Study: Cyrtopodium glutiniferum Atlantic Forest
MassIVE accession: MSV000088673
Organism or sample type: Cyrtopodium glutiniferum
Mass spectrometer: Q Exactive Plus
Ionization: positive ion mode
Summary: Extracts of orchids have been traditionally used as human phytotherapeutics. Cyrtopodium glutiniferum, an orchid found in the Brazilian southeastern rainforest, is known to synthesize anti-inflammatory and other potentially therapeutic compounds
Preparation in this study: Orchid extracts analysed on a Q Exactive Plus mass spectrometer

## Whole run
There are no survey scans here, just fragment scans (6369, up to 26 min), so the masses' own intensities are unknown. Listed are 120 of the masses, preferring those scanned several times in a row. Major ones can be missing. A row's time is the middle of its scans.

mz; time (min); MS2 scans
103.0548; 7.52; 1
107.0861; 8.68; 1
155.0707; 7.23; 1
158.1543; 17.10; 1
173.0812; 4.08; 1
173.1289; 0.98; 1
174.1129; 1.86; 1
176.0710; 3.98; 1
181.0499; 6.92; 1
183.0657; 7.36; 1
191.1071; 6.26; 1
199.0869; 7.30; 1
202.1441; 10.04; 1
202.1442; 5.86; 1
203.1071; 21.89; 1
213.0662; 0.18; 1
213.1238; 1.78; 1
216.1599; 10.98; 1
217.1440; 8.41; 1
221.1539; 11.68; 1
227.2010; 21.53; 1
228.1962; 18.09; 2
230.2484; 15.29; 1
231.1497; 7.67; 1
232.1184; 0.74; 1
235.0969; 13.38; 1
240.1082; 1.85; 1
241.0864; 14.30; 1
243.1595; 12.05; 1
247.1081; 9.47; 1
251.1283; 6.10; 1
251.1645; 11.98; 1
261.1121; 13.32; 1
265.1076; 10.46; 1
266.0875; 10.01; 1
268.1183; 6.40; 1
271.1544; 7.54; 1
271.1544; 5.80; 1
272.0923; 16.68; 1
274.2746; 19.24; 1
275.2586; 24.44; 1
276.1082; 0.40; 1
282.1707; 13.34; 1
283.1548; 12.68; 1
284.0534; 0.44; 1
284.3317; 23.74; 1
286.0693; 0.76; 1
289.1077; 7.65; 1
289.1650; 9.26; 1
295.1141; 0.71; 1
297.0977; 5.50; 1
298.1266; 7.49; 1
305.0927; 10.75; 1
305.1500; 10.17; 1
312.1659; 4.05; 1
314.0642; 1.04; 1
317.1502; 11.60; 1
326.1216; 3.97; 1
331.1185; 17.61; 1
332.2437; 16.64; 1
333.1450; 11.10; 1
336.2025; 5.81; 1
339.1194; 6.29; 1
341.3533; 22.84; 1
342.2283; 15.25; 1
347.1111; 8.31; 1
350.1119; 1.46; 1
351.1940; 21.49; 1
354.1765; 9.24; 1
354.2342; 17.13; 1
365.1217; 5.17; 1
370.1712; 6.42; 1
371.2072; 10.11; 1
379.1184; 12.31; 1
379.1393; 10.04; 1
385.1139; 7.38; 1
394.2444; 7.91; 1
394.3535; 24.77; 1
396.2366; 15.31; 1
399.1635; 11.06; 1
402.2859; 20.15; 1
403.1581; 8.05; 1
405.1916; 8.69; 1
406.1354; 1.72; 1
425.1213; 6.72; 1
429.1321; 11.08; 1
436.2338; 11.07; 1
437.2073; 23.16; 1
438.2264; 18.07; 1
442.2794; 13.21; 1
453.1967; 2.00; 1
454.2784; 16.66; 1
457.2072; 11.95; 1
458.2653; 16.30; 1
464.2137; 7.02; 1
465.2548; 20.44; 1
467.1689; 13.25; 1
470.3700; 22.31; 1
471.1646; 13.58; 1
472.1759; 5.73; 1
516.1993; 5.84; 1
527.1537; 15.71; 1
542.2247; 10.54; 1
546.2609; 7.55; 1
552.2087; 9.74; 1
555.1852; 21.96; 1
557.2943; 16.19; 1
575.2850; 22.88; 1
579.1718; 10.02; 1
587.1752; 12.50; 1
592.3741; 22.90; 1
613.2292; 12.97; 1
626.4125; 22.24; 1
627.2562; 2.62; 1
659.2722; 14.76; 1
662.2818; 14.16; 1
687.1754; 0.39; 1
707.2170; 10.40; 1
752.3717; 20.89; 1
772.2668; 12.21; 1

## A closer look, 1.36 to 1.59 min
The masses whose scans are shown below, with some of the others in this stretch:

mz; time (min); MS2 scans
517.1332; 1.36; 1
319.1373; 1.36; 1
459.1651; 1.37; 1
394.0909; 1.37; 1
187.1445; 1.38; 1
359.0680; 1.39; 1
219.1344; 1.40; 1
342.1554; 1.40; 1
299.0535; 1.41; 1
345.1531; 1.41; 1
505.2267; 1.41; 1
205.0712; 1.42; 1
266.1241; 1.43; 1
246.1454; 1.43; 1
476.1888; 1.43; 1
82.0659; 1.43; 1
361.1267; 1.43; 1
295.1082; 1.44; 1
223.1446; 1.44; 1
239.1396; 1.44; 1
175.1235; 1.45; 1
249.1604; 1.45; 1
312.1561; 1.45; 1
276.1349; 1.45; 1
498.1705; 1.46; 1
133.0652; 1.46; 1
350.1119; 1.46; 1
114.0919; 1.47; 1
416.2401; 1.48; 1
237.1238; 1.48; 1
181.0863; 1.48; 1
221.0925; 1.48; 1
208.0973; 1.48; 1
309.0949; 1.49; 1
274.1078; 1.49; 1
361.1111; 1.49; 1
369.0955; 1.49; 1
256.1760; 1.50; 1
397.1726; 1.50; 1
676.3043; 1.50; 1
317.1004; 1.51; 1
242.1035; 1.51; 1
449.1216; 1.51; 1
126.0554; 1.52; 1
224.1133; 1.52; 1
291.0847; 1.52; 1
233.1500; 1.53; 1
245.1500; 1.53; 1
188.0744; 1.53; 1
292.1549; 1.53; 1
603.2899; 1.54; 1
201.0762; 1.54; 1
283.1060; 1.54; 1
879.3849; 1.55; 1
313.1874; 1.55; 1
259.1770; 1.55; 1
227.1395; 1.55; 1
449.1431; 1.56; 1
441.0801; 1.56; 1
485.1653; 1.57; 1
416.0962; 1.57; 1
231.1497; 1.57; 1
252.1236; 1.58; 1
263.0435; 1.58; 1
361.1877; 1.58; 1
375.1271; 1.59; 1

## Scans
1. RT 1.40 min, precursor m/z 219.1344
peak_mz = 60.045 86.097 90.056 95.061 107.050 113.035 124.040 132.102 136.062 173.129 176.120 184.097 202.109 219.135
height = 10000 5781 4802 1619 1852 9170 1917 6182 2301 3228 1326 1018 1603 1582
C9H19N2O4+; most likely C9H18N2O4 as [M+H]+. No structure assigned. Estimated probability 1.00. Likely class: Carboxylic acids and derivatives.
Peak formulas, by exact mass:
219.135 C9H19N2O4+ (precursor)
202.109 C9H16NO4+ (loss of NH3)
184.097 C9H14NO3+ (loss of H2O + NH3)
173.129 C8H17N2O2+ (loss of CH2O2)
132.102 C6H14NO2+ (loss of C3H5NO2)
124.040 C6H6NO2+
113.035 C4H5N2O2+
107.050 C7H7O+
95.061 C5H7N2+
90.056 C3H8NO2+
86.097 C5H12N+
60.045 C2H6NO+
Chance of each structure for C9H18N2O4 [M+H]+:
Serylleucine, CC(C)CC(NC(=O)C(N)CO)C(=O)O 0.20
Ser-Ile, CCC(C)C(NC(=O)C(N)CO)C(=O)O 0.05
not listed 0.75

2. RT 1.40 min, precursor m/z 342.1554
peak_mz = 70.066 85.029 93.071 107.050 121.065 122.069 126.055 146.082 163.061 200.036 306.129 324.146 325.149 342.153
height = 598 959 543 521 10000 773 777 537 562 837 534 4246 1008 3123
Composition C16H24NO7+; not identified further. Estimated probability 0.99.
Peak formulas, by exact mass:
342.153 C16H24NO7+ (precursor)
324.146 C16H22NO6+ (loss of H2O)
163.061 C6H11O5+
146.082 C6H12NO3+
126.055 C6H8NO2+
121.065 C8H9O+
107.050 C7H7O+
93.071 C7H9+
85.029 C4H5O2+
70.066 C4H8N+
Chance of each structure for C16H23NO7 [M+H]+:
CC(=O)NCCc1ccc(OC2OC(CO)C(O)C(O)C2O)cc1 0.07
O=C(CC1OC(CO)C(O)C(O)C1O)NCCc1ccc(O)cc1 (in silico) 0.06
not listed 0.87

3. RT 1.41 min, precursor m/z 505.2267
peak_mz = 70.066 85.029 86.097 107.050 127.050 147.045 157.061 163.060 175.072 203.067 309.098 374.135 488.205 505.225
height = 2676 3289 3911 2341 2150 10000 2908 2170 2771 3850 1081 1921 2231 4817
C19H33N6O10+; most likely C19H32N6O10 as [M+H]+. No structure assigned. Estimated probability 0.93. Likely class: Polypeptides. A better scan would help confirm this.
Peak formulas, by exact mass:
505.225 C19H33N6O10+ (precursor)
374.135 C16H18N6O5+•
309.098 C15H17O7+
203.067 C7H11N2O5+
175.072 C6H11N2O4+
163.060 C6H11O5+
157.061 C6H9N2O3+
147.045 C9H7O2+
127.050 C5H7N2O2+
107.050 C7H7O+
86.097 C5H12N+
85.029 C4H5O2+
70.066 C4H8N+

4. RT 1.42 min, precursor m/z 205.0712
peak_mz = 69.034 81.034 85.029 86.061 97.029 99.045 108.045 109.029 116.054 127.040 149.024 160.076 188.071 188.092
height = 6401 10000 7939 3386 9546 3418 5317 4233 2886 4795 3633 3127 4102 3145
Composition C8H13O6+; not identified further. Estimated probability 0.99.
Peak formulas, by exact mass:
127.040 C6H7O3+ (loss of C2H6O3)
109.029 C6H5O2+
99.045 C5H7O2+
97.029 C5H5O2+
85.029 C4H5O2+
81.034 C5H5O+
69.034 C4H5O+

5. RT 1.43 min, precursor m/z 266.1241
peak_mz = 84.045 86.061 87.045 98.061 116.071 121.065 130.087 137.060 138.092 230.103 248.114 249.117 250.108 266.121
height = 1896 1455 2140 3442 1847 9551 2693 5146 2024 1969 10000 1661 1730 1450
C10H20NO7+; most likely C10H19NO7 as [M+H]+. No structure assigned. Estimated probability 1.00.
Peak formulas, by exact mass:
248.114 C10H18NO6+ (loss of H2O)
230.103 C10H16NO5+ (loss of 2 H2O)
138.092 C8H12NO+
137.060 C8H9O2+
130.087 C6H12NO2+
121.065 C8H9O+
116.071 C5H10NO2+
98.061 C5H8NO+
87.045 C4H7O2+
86.061 C4H8NO+
84.045 C4H6NO+
Chance of each structure for C10H19NO7 [M+H]+:
1-[(3-carboxypropyl)amino]-1-deoxy-fructofuranose, O=C(O)CCCNCC1(O)OC(CO)C(O)C1O 0.10
not listed 0.90

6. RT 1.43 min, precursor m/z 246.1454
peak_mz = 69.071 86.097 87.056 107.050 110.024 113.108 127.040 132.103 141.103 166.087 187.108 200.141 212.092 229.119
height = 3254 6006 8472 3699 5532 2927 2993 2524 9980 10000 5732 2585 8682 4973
C10H20N3O4+; most likely C10H19N3O4 as [M+H]+. No structure assigned. Estimated probability 1.00. Likely class: Carboxylic acids and derivatives.
Peak formulas, by exact mass:
229.119 C10H17N2O4+ (loss of NH3)
200.141 C9H18N3O2+ (loss of CH2O2)
187.108 C8H15N2O3+ (loss of C2H5NO)
166.087 C9H12NO2+
141.103 C7H13N2O+
132.103 C6H14NO2+
127.040 C6H7O3+
113.108 C6H13N2+
110.024 C5H4NO2+
107.050 C7H7O+
87.056 C3H7N2O+
86.097 C5H12N+
69.071 C5H9+

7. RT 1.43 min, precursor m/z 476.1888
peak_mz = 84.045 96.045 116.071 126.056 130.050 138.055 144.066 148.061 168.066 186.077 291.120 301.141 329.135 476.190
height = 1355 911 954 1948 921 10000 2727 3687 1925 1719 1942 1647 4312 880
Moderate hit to (anNAM)-Ae, CC(=O)NC1C2OCC(O2)C(O)C1OC(C)C(=O)NC(C)C(=O)NC(CCC(=O)O)C(=O)O; C19H29N3O11 as [M+H]+. The formula is firmer than the structure. Belongs to Organic acids and derivatives / Carboxylic acids and derivatives.
Peak formulas, by exact mass:
476.190 C19H30N3O11+ (precursor)
329.135 C14H21N2O7+
301.141 C13H21N2O6+
186.077 C8H12NO4+
168.066 C8H10NO3+
148.061 C5H10NO4+
144.066 C6H10NO3+
138.055 C7H8NO2+
130.050 C5H8NO3+
126.056 C6H8NO2+
116.071 C5H10NO2+

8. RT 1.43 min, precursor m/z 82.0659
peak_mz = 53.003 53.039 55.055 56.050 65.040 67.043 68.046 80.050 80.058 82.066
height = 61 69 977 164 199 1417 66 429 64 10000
Composition C5H8N+; not identified further. Estimated probability 0.92.
Peak formulas, by exact mass:
82.066 C5H8N+ (precursor)
65.040 C5H5+ (loss of NH3)
56.050 C3H6N+ (loss of C2H2)
55.055 C4H7+ (loss of HCN)
53.039 C4H5+ (loss of CH3N)
Chance of each structure for C5H7N [M+H]+:
2-Methyl-1H-pyrrole, Cc1ccc[nH]1 0.14
1-Methylpyrrole, Cn1cccc1 0.06
not listed 0.80

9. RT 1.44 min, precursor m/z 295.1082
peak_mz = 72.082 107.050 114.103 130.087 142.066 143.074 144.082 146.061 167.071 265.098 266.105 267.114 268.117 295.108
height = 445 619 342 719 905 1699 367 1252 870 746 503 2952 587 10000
C17H15N2O3+; most likely C17H14N2O3 as [M+H]+. No structure assigned. Estimated probability 0.90.
Peak formulas, by exact mass:
295.108 C17H15N2O3+ (precursor)
267.114 C16H15N2O2+ (loss of CO)
265.098 C16H13N2O2+ (loss of CH2O)
167.071 C9H11O3+
146.061 C9H8NO+
144.082 C10H10N+
143.074 C10H9N+•
142.066 C10H8N+
107.050 C7H7O+

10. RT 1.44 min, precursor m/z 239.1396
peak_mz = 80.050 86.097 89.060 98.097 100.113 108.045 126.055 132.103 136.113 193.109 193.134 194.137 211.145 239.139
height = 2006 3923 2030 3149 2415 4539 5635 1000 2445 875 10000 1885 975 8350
C12H19N2O3+; most likely C12H18N2O3 as [M+H]+. No structure assigned. Estimated probability 0.94. Likely class: Carboxylic acids and derivatives.
Peak formulas, by exact mass:
239.139 C12H19N2O3+ (precursor)
211.145 C11H19N2O2+ (loss of CO)
193.134 C11H17N2O+ (loss of CH2O2)
136.113 C9H14N+
132.103 C6H14NO2+
126.055 C6H8NO2+
108.045 C6H6NO+
100.113 C6H14N+
98.097 C6H12N+
86.097 C5H12N+
80.050 C5H6N+

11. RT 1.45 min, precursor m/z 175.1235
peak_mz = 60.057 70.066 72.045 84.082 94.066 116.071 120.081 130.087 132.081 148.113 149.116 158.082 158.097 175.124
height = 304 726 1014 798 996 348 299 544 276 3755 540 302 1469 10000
Composition C11H15N2+; not identified further. May be an in-source fragment. Estimated probability 0.97.
Peak formulas, by exact mass:
175.124 C11H15N2+ (precursor)
158.097 C11H12N+ (loss of NH3)
148.113 C10H14N+ (loss of HCN)
132.081 C9H10N+ (loss of C2H5N)
120.081 C8H10N+ (loss of C3H5N)
94.066 C6H8N+ (loss of C5H7N)
84.082 C5H10N+ (loss of C6H5N)
70.066 C4H8N+

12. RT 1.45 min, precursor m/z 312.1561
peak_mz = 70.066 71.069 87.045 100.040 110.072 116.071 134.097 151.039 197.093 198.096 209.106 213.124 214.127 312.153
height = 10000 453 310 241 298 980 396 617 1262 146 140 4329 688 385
C14H22N3O5+; most likely C14H21N3O5 as [M+H]+. No structure assigned. Estimated probability 0.98. Likely class: Polypeptides.
Peak formulas, by exact mass:
213.124 C10H17N2O3+ (loss of C4H5NO2)
197.093 C9H13N2O3+
151.039 C8H7O3+
116.071 C5H10NO2+
70.066 C4H8N+
Chance of each structure for C14H21N3O5 [M+H]+:
CC(=O)NCC(=O)N1CCCC1C(=O)N1CCCC1C(=O)O (in silico) 0.20
not listed 0.80

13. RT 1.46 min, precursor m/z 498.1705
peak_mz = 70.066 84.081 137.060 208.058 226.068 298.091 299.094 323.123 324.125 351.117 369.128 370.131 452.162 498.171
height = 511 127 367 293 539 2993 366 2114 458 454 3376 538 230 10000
Elutes with scan 7, and together they fit one molecule, C19H29N3O11, as [M+H]+ there and [M+Na]+ here. (anNAM)-Ae, CC(=O)NC1C2OCC(O2)C(O)C1OC(C)C(=O)NC(C)C(=O)NC(CCC(=O)O)C(=O)O or a close isomer (C19H29N3O11, [M+Na]+). Estimated probability 0.90. Likely class: Carboxylic acids and derivatives.
Peak formulas, by exact mass:
498.171 C19H29N3NaO11+ (precursor)
369.128 C14H22N2NaO8+
351.117 C13H21NO10+•
323.123 C13H20N2NaO6+
226.068 C5H12N3O7+
137.060 C8H9O2+
70.066 C4H8N+
Chance of each structure for C19H29N3O11 [M+Na]+:
(anNAM)-Ae, CC(=O)NC1C2OCC(O2)C(O)C1OC(C)C(=O)NC(C)C(=O)NC(CCC(=O)O)C(=O)O 0.43
not listed 0.57

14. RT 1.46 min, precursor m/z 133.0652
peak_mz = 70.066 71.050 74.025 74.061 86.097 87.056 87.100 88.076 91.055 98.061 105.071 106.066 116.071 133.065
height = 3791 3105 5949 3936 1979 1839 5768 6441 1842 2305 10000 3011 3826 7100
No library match. No formula scored well. Losses from the precursor: CO to 105.071, C2H2O to 91.055. By mass alone: 105.071 C8H9+, 91.055 C7H7+, 86.097 C5H12N+. Possible markers: 91.055 (benzyl or tropylium), 86.097 (leucine or isoleucine immonium).

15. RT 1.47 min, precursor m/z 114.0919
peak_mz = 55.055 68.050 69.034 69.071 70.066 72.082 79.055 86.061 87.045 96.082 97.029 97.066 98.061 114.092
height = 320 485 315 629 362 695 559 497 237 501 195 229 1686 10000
Composition C6H12NO+; not identified further. Estimated probability 1.00.
Peak formulas, by exact mass:
114.092 C6H12NO+ (precursor)
98.061 C5H8NO+ (loss of CH4)
97.066 C6H9O+ (loss of NH3)
96.082 C6H10N+ (loss of H2O)
86.061 C4H8NO+ (loss of C2H4)
79.055 C6H7+ (loss of H2O + NH3)
72.082 C4H10N+ (loss of C2H2O)
70.066 C4H8N+ (loss of C2H4O)
69.071 C5H9+ (loss of CH3NO)
69.034 C4H5O+ (loss of C2H7N)
68.050 C4H6N+ (loss of C2H6O)
55.055 C4H7+ (loss of C2H5NO)
Chance of each structure:
Caprolactam, OC1=NCCCCC1 as [M+H]+ 0.19
Aminocaproic acid, NCCCCCC(=O)O as [M+H-H2O]+ 0.13
Leucine, CC(C)CC(N)C(=O)O as [M+H-H2O]+ 0.07
not listed 0.61

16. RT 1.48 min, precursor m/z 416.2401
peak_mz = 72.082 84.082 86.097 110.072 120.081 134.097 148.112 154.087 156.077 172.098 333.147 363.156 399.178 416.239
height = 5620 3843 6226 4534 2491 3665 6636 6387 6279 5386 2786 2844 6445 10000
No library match. No formula scored well. By mass alone: 172.098 C8H14NO3+, 156.077 C6H10N3O2+, 154.087 C8H12NO2+, 148.112 C10H14N+, 134.097 C9H12N+, 120.081 C8H10N+, 110.072 C5H8N3+, 86.097 C5H12N+, 84.082 C5H10N+. Possible markers: 120.081 (phenylalanine immonium), 110.072 (histidine immonium), 86.097 (leucine or isoleucine immonium).

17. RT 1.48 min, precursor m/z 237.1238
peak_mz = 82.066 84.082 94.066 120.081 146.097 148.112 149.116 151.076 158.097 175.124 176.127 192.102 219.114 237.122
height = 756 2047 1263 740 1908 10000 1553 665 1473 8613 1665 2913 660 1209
Composition C12H17N2O3+; not identified further. Estimated probability 1.00.
Peak formulas, by exact mass:
237.122 C12H17N2O3+ (precursor)
219.114 C12H15N2O2+ (loss of H2O)
192.102 C11H14NO2+ (loss of CH3NO)
175.124 C11H15N2+ (loss of CH2O3)
158.097 C11H12N+ (loss of CH5NO3)
151.076 C9H11O2+ (loss of C3H6N2O)
148.112 C10H14N+ (loss of C2H3NO3)
146.097 C10H12N+ (loss of C2H5NO3)
120.081 C8H10N+
94.066 C6H8N+
84.082 C5H10N+
82.066 C5H8N+
Chance of each structure for C12H18N2O4 [M+H-H2O]+:
pyrraline, NC(CCCCn1c(C=O)ccc1CO)C(=O)O 0.25
not listed 0.75

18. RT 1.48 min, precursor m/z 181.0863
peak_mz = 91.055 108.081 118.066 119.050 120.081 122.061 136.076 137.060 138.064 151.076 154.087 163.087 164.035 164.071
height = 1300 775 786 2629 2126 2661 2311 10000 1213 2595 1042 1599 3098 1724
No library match. No formula scored well. Losses from the precursor: CH2O to 151.076. By mass alone: 136.076 C8H10NO+, 122.061 C7H8NO+, 120.081 C8H10N+, 118.066 C8H8N+, 108.081 C7H10N+, 91.055 C7H7+. Possible markers: 136.076 (tyrosine immonium), 120.081 (phenylalanine immonium).

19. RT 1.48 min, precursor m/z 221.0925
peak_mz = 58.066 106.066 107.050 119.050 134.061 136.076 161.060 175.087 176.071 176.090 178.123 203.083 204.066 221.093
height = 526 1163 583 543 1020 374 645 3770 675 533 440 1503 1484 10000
C11H13N2O3+; most likely C11H12N2O3 as [M+H]+. No structure assigned. Estimated probability 0.71.
Peak formulas, by exact mass:
221.093 C11H13N2O3+ (precursor)
204.066 C11H10NO3+ (loss of NH3)
203.083 C11H11N2O2+ (loss of H2O)
176.071 C10H10NO2+ (loss of CH3NO)
175.087 C10H11N2O+ (loss of CH2O2)
161.060 C10H9O2+ (loss of CH4N2O)
136.076 C8H10NO+ (loss of C3H3NO2)
134.061 C8H8NO+ (loss of C3H5NO2)
119.050 C8H7O+
107.050 C7H7O+
106.066 C7H8N+
58.066 C3H8N+

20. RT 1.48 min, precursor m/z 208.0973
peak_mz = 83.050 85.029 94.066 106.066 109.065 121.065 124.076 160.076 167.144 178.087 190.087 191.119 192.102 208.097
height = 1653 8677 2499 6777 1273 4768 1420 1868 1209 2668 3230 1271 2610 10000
C11H14NO3+; most likely C11H13NO3 as [M+H]+. No structure assigned. Estimated probability 0.85.
Peak formulas, by exact mass:
208.097 C11H14NO3+ (precursor)
190.087 C11H12NO2+ (loss of H2O)
178.087 C10H12NO2+ (loss of CH2O)
160.076 C10H10NO+ (loss of CH4O2)
124.076 C7H10NO+ (loss of C4H4O2)
121.065 C8H9O+ (loss of C3H5NO2)
109.065 C7H9O+ (loss of C4H5NO2)
106.066 C7H8N+
94.066 C6H8N+
85.029 C4H5O2+
83.050 C5H7O+

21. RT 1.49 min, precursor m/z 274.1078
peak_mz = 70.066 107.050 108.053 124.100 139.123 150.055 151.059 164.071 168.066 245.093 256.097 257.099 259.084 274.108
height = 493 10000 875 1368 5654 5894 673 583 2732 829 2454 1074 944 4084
C15H16NO4+; most likely C15H15NO4 as [M+H]+. No structure assigned. Estimated probability 0.95.
Peak formulas, by exact mass:
274.108 C15H16NO4+ (precursor)
256.097 C15H14NO3+ (loss of H2O)
168.066 C8H10NO3+
164.071 C9H10NO2+
150.055 C8H8NO2+
107.050 C7H7O+
70.066 C4H8N+

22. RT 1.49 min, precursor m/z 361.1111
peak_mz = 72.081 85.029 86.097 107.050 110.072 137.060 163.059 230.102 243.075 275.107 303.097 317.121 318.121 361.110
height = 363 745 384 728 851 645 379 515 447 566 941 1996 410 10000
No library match. No formula scored well. By mass alone: 110.072 C5H8N3+, 107.050 C7H7O+, 86.097 C5H12N+, 72.081 C4H10N+. Possible markers: 110.072 (histidine immonium), 86.097 (leucine or isoleucine immonium).

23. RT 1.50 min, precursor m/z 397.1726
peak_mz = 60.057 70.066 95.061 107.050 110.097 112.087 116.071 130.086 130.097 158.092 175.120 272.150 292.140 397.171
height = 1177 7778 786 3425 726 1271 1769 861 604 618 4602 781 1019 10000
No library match. No formula scored well. By mass alone: 116.071 C5H10NO2+, 112.087 C5H10N3+, 110.097 C7H12N+, 107.050 C7H7O+, 95.061 C5H7N2+.

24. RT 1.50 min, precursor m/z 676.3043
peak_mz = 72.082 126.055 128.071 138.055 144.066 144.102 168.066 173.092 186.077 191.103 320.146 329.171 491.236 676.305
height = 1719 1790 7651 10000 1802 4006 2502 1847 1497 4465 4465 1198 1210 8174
C28H46N5O14+; most likely C28H45N5O14 as [M+H]+. No structure assigned. Estimated probability 0.71.
Peak formulas, by exact mass:
676.305 C28H46N5O14+ (precursor)
329.171 C13H23N5O5+•
191.103 C7H15N2O4+
186.077 C8H12NO4+
173.092 C7H13N2O3+
168.066 C8H10NO3+
144.102 C7H14NO2+
144.066 C6H10NO3+
138.055 C7H8NO2+
128.071 C6H10NO2+
126.055 C6H8NO2+
72.082 C4H10N+
Chance of each structure for C28H45N5O14 [M+H]+:
CC(=O)NC1C2OCC(O2)C(O)C1OC(C)C(=O)NC(C(=O)NC(CCC(=O)NC(CCCC(N)C(=O)O)C(=O)O)C(=O)O)C(C)C (in silico) 0.12
not listed 0.88

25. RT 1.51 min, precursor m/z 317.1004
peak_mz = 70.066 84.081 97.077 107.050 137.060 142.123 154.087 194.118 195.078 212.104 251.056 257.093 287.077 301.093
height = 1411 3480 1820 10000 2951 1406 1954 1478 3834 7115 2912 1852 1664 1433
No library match. No formula scored well. By mass alone: 154.087 C8H12NO2+, 142.123 C8H16NO+, 107.050 C7H7O+, 97.077 C5H9N2+, 84.081 C5H10N+, 70.066 C4H8N+. Possible markers: 84.081 (lysine or pipecolate immonium).

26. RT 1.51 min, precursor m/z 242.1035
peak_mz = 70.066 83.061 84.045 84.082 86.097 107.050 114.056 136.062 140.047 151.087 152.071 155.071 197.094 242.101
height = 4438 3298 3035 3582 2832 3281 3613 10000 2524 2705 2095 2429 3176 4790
Ion formula probably C11H16NO5+. Another ion of the same compound would help confirm this. Estimated probability 0.64.
Peak formulas, by exact mass:
242.101 C11H16NO5+ (precursor)
155.071 C8H11O3+ (loss of C3H5NO2)
152.071 C8H10NO2+ (loss of C3H6O3)
140.047 C7H8O3+•
114.056 C5H8NO2+
107.050 C7H7O+
86.097 C5H12N+
84.082 C5H10N+
84.045 C4H6NO+
70.066 C4H8N+

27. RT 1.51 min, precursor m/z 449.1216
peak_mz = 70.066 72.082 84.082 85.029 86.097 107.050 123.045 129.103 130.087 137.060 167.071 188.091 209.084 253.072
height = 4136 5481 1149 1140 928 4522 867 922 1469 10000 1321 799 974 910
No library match. No formula scored well. By mass alone: 167.071 C9H11O3+, 130.087 C6H12NO2+, 129.103 C6H13N2O+, 123.045 C7H7O2+, 107.050 C7H7O+, 86.097 C5H12N+, 85.029 C4H5O2+, 72.082 C4H10N+, 70.066 C4H8N+. Possible markers: 70.066 (proline immonium).

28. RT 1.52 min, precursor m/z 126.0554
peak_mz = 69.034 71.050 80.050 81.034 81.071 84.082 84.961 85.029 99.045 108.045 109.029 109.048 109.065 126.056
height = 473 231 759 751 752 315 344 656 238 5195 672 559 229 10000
Composition C6H8NO2+; not identified further. Estimated probability 1.00.
Peak formulas, by exact mass:
126.056 C6H8NO2+ (precursor)
109.029 C6H5O2+ (loss of NH3)
108.045 C6H6NO+ (loss of H2O)
99.045 C5H7O2+ (loss of HCN)
85.029 C4H5O2+ (loss of C2H3N)
81.034 C5H5O+ (loss of CH3NO)
80.050 C5H6N+ (loss of CH2O2)
71.050 C4H7O+ (loss of C2HNO)
69.034 C4H5O+ (loss of C2H3NO)

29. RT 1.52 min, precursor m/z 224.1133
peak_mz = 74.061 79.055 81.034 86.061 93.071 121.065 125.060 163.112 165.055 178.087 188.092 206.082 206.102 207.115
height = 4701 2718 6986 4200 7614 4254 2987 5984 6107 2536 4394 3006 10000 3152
Composition C8H18NO6+; not identified further. Estimated probability 0.91.
Peak formulas, by exact mass:
206.102 C8H16NO5+ (loss of H2O)
188.092 C8H14NO4+ (loss of 2 H2O)
125.060 C7H9O2+
93.071 C7H9+
86.061 C4H8NO+
81.034 C5H5O+
79.055 C6H7+
74.061 C3H8NO+
Chance of each structure for C8H17NO6 [M+H]+:
N-(1,3,4,5,6-pentahydroxyhexan-2-yl)acetamide, CC(=O)NC(CO)C(O)C(O)C(O)CO 0.14
not listed 0.86

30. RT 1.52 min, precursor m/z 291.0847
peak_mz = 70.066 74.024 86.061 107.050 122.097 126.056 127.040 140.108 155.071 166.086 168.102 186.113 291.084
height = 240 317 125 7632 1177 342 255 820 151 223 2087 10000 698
Ion formula probably C13H16NaO6+. Another ion of the same compound would help confirm this. Much of the strong signal is not assigned to this ion.

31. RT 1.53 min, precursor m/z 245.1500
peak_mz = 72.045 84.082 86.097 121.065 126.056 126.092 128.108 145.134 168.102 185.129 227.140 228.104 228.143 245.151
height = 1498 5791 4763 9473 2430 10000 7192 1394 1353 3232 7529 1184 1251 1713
Composition C11H21N2O4+; not identified further. Estimated probability 1.00.
Peak formulas, by exact mass:
245.151 C11H21N2O4+ (precursor)
227.140 C11H19N2O3+ (loss of H2O)
185.129 C9H17N2O2+ (loss of C2H4O2)
168.102 C9H14NO2+ (loss of C2H7NO2)
145.134 C7H17N2O+
128.108 C7H14NO+
126.092 C7H12NO+
126.056 C6H8NO2+
121.065 C8H9O+
86.097 C5H12N+
84.082 C5H10N+
72.045 C3H6NO+

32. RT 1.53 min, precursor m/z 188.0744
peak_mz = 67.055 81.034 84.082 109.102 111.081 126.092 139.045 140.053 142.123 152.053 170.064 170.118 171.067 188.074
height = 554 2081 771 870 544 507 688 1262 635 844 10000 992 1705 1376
Ion formula probably C8H14NO2S+. The call may need more than this one scan. Estimated probability 0.84.
Peak formulas, by exact mass:
188.074 C8H14NO2S+ (precursor)
170.064 C8H12NOS+ (loss of H2O)
152.053 C8H10NS+ (loss of 2 H2O)
140.053 C7H10NS+ (loss of CH4O2)
126.092 C7H12NO+ (loss of CH2OS)
111.081 C7H11O+ (loss of CH3NOS)
109.102 C8H13+ (loss of HNO2S)
84.082 C5H10N+
81.034 C5H5O+
67.055 C5H7+

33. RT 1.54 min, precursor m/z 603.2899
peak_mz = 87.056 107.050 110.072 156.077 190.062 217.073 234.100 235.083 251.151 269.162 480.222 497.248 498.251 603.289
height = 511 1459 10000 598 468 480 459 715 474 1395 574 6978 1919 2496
C27H39N8O8+; most likely C27H38N8O8 as [M+H]+. No structure assigned. Estimated probability 0.94.
Peak formulas, by exact mass:
603.289 C27H39N8O8+ (precursor)
497.248 C20H33N8O7+
480.222 C20H30N7O7+
234.100 C10H12N5O2+
190.062 C9H8N3O2+
156.077 C6H10N3O2+
110.072 C5H8N3+
107.050 C7H7O+
87.056 C3H7N2O+

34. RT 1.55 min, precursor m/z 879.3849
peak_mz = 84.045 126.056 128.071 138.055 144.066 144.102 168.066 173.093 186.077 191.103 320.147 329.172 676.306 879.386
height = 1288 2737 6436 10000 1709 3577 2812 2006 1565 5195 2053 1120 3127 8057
C36H59N6O19+; most likely C36H58N6O19 as [M+H]+. No structure assigned. Estimated probability 0.90.
Peak formulas, by exact mass:
879.386 C36H59N6O19+ (precursor)
329.172 C15H25N2O6+
320.147 C12H22N3O7+
191.103 C7H15N2O4+
186.077 C8H12NO4+
173.093 C7H13N2O3+
168.066 C8H10NO3+
144.102 C7H14NO2+
144.066 C6H10NO3+
138.055 C7H8NO2+
128.071 C6H10NO2+
126.056 C6H8NO2+
84.045 C4H6NO+
Chance of each structure for C36H58N6O19 [M+H]+:
CC(=O)NC1C(OC2C3COC(O3)C(NC(C)=O)C2OC(C)C(=O)NC(C(=O)NC(CCC(=O)NC(CCCC(N)C(=O)O)C(=O)O)C(=O)O)C(C)C)OC(CO)C(O)C1O (in silico) 0.17
not listed 0.83

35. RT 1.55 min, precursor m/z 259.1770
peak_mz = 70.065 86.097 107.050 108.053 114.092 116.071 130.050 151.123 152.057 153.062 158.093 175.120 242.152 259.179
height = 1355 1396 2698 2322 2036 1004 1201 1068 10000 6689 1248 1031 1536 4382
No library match. No formula scored well. Losses from the precursor: NH3 to 242.152. By mass alone: 158.093 C6H12N3O2+, 151.123 C9H15N2+, 130.050 C5H8NO3+, 116.071 C5H10NO2+, 114.092 C6H12NO+, 107.050 C7H7O+, 86.097 C5H12N+, 70.065 C4H8N+.

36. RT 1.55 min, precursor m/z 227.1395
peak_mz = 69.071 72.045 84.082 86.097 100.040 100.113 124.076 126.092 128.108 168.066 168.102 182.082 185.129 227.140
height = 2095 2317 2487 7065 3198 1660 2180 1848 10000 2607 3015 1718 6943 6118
Composition C11H19N2O3+; not identified further. Estimated probability 0.98.
Peak formulas, by exact mass:
227.140 C11H19N2O3+ (precursor)
185.129 C9H17N2O2+ (loss of C2H2O)
182.082 C9H12NO3+ (loss of C2H7N)
168.102 C9H14NO2+ (loss of C2H5NO)
168.066 C8H10NO3+ (loss of C3H9N)
128.108 C7H14NO+ (loss of C4H5NO2)
126.092 C7H12NO+
124.076 C7H10NO+
100.113 C6H14N+
100.040 C4H6NO2+
86.097 C5H12N+
84.082 C5H10N+
72.045 C3H6NO+
69.071 C5H9+

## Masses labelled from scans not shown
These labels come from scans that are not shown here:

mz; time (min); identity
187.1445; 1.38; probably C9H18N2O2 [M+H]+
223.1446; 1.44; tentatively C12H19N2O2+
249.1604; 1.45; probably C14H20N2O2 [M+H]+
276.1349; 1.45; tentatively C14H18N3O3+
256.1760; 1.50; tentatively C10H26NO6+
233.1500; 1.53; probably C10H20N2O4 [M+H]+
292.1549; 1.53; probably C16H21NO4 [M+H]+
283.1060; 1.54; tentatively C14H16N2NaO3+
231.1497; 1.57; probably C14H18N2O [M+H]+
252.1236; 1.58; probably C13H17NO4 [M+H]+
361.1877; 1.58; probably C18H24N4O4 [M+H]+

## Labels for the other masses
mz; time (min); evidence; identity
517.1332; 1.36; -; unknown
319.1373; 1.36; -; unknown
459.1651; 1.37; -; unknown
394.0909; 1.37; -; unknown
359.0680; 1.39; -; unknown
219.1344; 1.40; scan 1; probably C9H18N2O4 [M+H]+
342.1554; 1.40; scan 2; C16H24NO7+
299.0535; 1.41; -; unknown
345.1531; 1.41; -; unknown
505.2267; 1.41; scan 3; probably C19H32N6O10 [M+H]+
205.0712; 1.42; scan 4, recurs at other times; C8H13O6+ (perhaps background, or a peak's tail)
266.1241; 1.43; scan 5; probably C10H19NO7 [M+H]+
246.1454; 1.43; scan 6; probably C10H19N3O4 [M+H]+
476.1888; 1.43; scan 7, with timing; probably [M+H]+ of the molecule that gives 498.1705 ((anNAM)-Ae or an isomer)
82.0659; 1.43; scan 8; C5H8N+
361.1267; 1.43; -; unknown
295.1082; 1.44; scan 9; probably C17H14N2O3 [M+H]+
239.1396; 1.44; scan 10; probably C12H18N2O3 [M+H]+
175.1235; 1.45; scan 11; C11H15N2+
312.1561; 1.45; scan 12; probably C14H21N3O5 [M+H]+
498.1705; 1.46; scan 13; (anNAM)-Ae or an isomer, C19H29N3O11 [M+Na]+
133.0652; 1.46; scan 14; unknown
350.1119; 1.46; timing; probably [M+K]+ of the molecule that gives 312.1561 (C14H21N3O5)
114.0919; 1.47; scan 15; C6H12NO+
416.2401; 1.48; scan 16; unknown
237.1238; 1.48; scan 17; C12H17N2O3+
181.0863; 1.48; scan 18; unknown
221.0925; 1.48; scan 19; probably C11H12N2O3 [M+H]+
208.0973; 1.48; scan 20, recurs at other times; probably C11H13NO3 [M+H]+ (perhaps background, or a peak's tail)
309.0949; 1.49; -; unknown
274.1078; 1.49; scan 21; probably C15H15NO4 [M+H]+
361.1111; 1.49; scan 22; unknown
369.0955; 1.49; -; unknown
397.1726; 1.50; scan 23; unknown
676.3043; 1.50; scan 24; probably C28H45N5O14 [M+H]+
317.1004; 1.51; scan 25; unknown
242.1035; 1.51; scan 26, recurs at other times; tentatively C11H16NO5+ (perhaps background, or a peak's tail)
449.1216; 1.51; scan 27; unknown
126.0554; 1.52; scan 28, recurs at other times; C6H8NO2+ (perhaps background, or a peak's tail)
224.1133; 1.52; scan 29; C8H18NO6+
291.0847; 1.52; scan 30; tentatively C13H16NaO6+ (the spectrum may be mixed)
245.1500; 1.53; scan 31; C11H21N2O4+
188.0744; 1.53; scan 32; tentatively C8H14NO2S+
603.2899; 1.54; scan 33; probably C27H38N8O8 [M+H]+
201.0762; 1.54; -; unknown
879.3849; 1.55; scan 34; probably C36H58N6O19 [M+H]+
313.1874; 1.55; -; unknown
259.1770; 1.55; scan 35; unknown
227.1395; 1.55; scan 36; C11H19N2O3+
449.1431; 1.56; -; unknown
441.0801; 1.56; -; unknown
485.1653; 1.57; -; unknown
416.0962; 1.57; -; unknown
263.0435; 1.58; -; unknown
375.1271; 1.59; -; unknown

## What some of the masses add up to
- At 1.45 min, 2 masses probably come from one molecule, C14H21N3O5: 312.1561 [M+H]+ and 350.1119 [M+K]+.
- At 1.46 min, 2 masses probably come from one molecule, (anNAM)-Ae or an isomer (C19H29N3O11): 498.1705 [M+Na]+ and 476.1888 [M+H]+.